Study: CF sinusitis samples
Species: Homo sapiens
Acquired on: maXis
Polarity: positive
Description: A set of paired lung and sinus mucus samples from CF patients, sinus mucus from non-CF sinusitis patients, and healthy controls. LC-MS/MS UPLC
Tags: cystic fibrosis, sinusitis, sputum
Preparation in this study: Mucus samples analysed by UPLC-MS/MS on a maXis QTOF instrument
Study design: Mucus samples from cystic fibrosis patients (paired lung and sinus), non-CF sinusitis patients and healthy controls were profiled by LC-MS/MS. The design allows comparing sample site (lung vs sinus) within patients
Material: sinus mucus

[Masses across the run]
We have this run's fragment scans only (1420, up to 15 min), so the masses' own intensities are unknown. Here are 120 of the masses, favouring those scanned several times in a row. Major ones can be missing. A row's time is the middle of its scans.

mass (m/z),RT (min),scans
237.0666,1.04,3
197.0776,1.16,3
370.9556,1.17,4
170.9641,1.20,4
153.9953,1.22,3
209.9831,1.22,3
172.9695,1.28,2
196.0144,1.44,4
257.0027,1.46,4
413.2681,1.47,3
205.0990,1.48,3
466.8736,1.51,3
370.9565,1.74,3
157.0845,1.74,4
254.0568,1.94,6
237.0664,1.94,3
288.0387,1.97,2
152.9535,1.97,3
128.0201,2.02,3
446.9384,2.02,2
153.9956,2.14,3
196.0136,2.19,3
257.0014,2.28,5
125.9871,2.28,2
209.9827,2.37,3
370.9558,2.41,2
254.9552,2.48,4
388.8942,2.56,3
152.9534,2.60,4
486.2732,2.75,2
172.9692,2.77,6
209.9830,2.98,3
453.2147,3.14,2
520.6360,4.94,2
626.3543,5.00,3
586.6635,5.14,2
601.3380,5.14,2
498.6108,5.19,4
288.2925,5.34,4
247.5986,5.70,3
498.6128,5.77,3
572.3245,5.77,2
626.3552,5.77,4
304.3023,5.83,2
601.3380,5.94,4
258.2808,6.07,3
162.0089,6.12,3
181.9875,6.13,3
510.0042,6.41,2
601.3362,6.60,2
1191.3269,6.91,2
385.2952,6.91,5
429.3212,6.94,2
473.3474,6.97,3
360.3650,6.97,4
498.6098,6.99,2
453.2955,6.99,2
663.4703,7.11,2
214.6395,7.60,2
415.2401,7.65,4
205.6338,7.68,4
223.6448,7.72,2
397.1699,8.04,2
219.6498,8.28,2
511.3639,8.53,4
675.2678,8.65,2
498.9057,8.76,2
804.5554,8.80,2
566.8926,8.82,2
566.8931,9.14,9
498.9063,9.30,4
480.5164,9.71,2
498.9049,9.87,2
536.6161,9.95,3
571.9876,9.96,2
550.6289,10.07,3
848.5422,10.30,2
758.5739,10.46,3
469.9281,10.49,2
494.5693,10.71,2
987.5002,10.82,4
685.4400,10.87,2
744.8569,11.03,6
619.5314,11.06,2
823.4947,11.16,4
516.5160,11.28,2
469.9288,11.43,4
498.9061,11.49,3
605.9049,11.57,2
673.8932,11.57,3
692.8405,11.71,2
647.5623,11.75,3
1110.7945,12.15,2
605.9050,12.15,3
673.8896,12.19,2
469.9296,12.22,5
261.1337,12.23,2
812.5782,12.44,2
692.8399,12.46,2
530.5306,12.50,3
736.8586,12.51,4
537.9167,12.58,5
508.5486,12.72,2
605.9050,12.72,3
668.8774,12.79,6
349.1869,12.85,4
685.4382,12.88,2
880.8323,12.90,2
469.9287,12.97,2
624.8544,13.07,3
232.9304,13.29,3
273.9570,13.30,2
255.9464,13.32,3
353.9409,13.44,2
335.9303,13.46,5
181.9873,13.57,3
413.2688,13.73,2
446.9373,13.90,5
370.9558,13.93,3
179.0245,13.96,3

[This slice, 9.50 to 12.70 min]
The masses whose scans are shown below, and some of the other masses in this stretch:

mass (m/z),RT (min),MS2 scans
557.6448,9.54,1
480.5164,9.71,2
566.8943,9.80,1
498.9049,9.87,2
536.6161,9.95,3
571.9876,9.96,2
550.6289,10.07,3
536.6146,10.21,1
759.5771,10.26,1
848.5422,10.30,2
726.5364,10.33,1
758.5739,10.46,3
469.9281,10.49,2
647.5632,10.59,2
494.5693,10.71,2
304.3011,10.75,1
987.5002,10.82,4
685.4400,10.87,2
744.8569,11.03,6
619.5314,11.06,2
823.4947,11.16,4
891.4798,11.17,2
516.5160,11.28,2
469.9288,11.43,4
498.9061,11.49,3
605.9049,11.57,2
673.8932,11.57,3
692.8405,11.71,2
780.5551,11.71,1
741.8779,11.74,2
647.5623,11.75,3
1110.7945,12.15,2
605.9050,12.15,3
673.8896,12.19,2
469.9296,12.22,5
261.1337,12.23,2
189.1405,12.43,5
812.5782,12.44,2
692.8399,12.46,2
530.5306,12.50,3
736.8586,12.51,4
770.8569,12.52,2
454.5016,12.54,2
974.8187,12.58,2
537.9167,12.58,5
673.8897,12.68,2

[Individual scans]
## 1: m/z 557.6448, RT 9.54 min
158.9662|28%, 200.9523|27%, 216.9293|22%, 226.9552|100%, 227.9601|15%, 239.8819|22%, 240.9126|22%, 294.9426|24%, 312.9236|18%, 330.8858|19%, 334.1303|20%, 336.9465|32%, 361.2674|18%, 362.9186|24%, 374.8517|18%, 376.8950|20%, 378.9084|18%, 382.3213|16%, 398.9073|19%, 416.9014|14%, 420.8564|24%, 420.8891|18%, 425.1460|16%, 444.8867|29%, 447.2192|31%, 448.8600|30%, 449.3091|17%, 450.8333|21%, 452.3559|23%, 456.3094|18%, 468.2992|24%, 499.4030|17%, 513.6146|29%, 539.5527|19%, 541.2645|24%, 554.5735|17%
Likely inorganic or metal-containing ion. Estimated probability 0.65.

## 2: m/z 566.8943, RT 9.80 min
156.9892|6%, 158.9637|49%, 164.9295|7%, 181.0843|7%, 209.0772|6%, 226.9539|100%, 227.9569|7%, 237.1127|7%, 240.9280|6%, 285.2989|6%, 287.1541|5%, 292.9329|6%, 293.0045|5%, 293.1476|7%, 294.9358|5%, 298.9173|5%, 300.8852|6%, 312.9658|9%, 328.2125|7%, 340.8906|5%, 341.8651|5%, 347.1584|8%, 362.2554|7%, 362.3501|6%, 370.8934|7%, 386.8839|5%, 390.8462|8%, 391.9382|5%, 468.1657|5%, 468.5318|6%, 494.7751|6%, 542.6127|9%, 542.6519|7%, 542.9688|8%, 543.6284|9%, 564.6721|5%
Likely inorganic or metal-containing ion. Estimated probability 0.65.

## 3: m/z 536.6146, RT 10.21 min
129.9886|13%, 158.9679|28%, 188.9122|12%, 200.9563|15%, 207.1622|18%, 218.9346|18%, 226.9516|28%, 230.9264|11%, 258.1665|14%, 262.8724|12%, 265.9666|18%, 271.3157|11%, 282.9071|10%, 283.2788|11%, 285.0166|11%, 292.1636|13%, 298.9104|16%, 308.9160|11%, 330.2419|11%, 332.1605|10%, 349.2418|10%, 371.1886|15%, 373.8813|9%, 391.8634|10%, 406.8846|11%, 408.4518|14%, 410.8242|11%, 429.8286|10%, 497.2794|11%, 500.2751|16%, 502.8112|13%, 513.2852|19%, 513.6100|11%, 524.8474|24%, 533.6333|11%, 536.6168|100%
Likely inorganic or metal-containing ion. Estimated probability 0.65.

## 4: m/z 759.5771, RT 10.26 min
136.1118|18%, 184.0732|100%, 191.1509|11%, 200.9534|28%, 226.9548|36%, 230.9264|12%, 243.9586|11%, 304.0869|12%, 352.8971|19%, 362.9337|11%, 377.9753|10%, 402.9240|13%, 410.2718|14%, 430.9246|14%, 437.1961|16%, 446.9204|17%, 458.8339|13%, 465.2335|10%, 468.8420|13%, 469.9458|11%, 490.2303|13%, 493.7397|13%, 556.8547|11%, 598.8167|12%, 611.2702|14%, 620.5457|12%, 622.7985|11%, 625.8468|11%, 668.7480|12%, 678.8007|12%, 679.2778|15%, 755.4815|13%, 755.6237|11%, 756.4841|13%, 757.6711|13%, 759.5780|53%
Ion formula C42H81NO8P+; adduct and structure open. What was isolated is the M+1 isotope of that ion.

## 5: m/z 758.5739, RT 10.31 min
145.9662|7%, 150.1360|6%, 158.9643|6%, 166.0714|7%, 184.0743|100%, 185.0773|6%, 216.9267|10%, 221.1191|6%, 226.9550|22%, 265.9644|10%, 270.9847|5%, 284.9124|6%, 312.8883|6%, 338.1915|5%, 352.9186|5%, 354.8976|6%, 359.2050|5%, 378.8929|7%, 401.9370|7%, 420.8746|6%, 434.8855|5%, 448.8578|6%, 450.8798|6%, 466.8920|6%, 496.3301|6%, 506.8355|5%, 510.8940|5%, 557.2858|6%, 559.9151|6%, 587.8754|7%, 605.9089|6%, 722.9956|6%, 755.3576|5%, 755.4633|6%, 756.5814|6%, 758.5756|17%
Fragments are those of a phosphatidylcholine. Mass fits PC 34:2, C42H80NO8P, as [M+H]+.
Peak formulas, by exact mass:
  m/z 758.5756 C42H81NO8P+ precursor
  m/z 221.1191 C13H17O3+
  m/z 184.0743 C5H15NO4P+
  m/z 166.0714 C5H12NO5+

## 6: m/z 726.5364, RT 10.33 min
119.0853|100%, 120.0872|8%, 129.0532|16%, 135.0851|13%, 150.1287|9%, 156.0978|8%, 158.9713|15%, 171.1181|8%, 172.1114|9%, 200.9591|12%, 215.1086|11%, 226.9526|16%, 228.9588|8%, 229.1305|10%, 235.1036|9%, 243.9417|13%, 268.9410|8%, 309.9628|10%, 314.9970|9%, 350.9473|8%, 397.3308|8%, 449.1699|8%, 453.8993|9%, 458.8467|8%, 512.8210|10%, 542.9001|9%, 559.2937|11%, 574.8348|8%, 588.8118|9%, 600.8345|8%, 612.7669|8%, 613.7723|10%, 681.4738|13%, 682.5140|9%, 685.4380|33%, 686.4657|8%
Losses from the precursor: C2H7N to 681.4738.

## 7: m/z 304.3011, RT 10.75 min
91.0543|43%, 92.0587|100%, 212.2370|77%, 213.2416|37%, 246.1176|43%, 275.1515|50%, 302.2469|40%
[M]+ of C21H38N; a weak lead is Benzododecinium, CCCCCCCCCCCC[N+](C)(C)Cc1ccccc1 or something close to it. Much of the strong signal is not assigned to this ion.

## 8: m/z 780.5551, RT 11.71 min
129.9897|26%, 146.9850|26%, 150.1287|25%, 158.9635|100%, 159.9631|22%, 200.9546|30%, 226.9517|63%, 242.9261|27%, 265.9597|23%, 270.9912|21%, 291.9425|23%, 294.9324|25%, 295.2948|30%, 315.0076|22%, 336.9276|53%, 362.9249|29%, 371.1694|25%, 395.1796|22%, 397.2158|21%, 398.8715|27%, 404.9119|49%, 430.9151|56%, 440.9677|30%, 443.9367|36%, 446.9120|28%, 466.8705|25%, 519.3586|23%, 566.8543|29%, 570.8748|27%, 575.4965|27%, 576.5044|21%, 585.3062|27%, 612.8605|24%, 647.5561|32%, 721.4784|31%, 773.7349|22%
Losses from the precursor: C3H9N to 721.4784.

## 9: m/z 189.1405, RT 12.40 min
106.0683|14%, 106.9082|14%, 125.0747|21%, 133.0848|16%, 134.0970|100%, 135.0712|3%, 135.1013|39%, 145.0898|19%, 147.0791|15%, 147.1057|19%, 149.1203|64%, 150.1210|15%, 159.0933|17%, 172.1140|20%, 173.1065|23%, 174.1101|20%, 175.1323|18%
C12H17N2+; most likely C12H16N2 as [M+H]+. No structure assigned. Estimated probability 0.89.
Structure candidates for C12H16N2 [M+H]+, most likely first:
  Ipidacrine, Nc1c2c(nc3c1CCC3)CCCC2: 44%
  Cc1cc2c(cc1C)N1CCN2CC1: 4%
  Cc1cc2c(n1CC#N)CC(C)(C)C2: 4%
  something else: 48%
Peak formulas, by exact mass:
  m/z 159.0933 C10H11N2+ (C2H6 lost)
  m/z 149.1203 C10H15N+•
  m/z 147.1057 C10H13N+•
  m/z 145.0898 C10H11N+•
  m/z 134.0970 C9H12N+ (C3H5N lost)

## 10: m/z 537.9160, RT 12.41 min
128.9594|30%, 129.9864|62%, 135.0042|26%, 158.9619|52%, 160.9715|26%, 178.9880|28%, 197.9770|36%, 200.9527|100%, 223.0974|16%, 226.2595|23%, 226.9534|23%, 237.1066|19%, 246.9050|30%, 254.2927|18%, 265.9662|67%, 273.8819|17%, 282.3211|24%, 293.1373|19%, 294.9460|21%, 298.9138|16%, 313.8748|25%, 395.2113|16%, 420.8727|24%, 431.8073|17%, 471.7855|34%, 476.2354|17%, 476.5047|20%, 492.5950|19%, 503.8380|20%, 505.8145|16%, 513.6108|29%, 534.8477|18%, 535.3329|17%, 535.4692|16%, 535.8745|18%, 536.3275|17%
Likely inorganic or metal-containing ion. Estimated probability 0.65.

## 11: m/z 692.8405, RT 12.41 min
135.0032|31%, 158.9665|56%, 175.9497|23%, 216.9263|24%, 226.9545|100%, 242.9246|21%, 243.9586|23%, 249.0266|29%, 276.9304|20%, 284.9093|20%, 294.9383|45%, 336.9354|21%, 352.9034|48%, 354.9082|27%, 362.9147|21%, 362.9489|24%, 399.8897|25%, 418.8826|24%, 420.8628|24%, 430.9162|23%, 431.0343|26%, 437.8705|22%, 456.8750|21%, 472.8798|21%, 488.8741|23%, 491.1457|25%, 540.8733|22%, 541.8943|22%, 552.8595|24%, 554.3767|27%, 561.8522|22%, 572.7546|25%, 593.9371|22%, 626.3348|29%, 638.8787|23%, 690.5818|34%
Likely inorganic or metal-containing ion. Estimated probability 0.65.

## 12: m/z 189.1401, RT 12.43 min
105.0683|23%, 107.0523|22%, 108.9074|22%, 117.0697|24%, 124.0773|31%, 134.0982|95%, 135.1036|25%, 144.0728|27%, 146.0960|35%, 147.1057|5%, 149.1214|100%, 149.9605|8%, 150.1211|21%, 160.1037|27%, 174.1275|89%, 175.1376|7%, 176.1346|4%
Ion formula C12H17N2+; adduct and structure open. A better scan would help confirm this.

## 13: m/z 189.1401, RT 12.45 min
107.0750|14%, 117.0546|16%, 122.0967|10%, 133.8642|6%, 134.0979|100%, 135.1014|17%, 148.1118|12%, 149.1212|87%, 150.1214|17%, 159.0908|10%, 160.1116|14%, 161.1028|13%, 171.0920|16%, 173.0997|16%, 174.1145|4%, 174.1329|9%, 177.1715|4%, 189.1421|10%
Ion formula C12H17N2+; adduct and structure open. A better scan would help confirm this. Estimated probability 0.97.
Peak formulas, by exact mass:
  m/z 149.1212 C10H15N+•
  m/z 134.0979 C9H12N+ (C3H5N lost)
  m/z 122.0967 C8H12N+ (C4H5N lost)

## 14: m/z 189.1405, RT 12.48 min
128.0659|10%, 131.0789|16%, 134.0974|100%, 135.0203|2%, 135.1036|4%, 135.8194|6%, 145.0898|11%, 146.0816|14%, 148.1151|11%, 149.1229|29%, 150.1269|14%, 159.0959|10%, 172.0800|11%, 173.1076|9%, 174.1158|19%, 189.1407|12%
Ion formula C12H17N2+; adduct and structure open. A better scan would help confirm this. Estimated probability 0.97.
Peak formulas, by exact mass:
  m/z 189.1407 C12H17N2+ precursor
  m/z 174.1158 C11H14N2+•
  m/z 173.1076 C11H13N2+ (CH4 lost)
  m/z 145.0898 C10H11N+•
  m/z 134.0974 C9H12N+ (C3H5N lost)

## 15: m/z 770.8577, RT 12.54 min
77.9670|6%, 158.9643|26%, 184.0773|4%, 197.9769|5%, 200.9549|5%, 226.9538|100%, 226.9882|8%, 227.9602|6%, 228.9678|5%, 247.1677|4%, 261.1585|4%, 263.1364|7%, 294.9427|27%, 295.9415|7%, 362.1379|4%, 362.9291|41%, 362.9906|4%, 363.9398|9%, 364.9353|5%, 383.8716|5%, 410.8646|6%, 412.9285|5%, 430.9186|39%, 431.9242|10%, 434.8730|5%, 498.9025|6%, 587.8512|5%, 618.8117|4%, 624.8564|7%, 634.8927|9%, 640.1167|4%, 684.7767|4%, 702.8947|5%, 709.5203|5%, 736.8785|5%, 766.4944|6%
Reads as salt cluster ion (C11H7O18F6Na10+). A better scan would help confirm this. Estimated probability 0.88.

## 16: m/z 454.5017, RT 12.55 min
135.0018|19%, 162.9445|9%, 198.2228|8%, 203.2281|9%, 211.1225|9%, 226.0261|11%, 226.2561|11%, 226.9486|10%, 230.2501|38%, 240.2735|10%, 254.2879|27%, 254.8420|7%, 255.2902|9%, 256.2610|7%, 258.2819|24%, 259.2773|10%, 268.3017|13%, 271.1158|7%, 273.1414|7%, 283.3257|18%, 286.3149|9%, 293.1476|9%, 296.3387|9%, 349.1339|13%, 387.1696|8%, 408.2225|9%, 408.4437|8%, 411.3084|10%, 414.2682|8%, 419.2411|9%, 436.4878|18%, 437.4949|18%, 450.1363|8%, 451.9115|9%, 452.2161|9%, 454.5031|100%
Tentative composition C30H64NO+.

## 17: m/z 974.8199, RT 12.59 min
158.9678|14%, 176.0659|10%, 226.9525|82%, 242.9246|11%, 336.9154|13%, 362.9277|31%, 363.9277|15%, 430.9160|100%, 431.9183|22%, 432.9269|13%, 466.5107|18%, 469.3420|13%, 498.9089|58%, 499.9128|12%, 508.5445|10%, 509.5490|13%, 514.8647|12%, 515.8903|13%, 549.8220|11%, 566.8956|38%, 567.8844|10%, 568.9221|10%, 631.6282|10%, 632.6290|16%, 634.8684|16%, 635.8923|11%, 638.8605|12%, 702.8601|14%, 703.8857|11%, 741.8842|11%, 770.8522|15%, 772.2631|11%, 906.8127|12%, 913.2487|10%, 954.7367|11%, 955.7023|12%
Tentative composition C63H108NO6+. A better scan would help confirm this. Much of the strong signal is not assigned to this ion.

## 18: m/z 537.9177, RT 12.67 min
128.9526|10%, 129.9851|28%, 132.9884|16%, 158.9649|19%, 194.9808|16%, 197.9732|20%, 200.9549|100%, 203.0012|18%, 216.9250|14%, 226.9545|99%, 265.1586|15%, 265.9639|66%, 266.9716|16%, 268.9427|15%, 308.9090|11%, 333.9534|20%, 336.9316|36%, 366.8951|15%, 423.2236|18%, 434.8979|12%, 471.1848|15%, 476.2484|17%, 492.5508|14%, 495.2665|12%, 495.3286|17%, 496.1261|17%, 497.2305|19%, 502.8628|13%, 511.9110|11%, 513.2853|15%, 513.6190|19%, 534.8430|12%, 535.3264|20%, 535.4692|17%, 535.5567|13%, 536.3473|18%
Likely inorganic or metal-containing ion. Estimated probability 0.65.

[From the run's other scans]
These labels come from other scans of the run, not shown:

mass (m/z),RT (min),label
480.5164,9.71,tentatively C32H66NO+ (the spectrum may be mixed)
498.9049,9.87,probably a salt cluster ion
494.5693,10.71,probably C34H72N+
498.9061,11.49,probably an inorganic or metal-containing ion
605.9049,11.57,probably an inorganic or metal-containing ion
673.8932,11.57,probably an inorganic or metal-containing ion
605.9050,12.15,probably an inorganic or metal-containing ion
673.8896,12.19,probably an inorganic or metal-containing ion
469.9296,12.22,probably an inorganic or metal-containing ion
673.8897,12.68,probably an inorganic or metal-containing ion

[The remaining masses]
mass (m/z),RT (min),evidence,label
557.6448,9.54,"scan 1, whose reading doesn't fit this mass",unlabelled
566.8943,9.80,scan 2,probably an inorganic or metal-containing ion
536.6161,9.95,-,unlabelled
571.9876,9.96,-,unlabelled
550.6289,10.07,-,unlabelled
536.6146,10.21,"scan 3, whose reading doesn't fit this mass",unlabelled
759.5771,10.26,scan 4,perhaps an isotope peak of C42H81NO8P+
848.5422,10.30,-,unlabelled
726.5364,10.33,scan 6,unlabelled
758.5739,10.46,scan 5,"PC 34:2, C42H80NO8P [M+H]+"
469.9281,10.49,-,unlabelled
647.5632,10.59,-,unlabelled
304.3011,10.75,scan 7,"tentatively Benzododecinium or an isomer, C21H38N [M]+ (the spectrum may be mixed), usually a lab contaminant"
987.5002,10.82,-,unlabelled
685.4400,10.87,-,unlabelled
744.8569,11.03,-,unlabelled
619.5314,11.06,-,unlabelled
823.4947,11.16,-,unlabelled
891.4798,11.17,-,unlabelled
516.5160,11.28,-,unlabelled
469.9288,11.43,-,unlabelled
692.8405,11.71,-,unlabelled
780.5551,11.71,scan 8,unlabelled
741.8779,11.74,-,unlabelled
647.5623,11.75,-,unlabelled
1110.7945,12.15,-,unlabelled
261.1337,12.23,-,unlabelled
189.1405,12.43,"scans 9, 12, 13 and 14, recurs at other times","probably C12H16N2 [M+H]+ (perhaps background, or a peak's tail)"
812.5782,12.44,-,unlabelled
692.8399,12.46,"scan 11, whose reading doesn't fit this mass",unlabelled
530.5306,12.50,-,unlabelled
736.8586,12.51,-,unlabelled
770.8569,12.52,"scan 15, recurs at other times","probably a salt cluster ion (perhaps background, or a peak's tail)"
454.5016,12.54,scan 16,tentatively C30H64NO+
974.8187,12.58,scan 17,tentatively C63H108NO6+ (the spectrum may be mixed)
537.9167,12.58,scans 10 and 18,probably an inorganic or metal-containing ion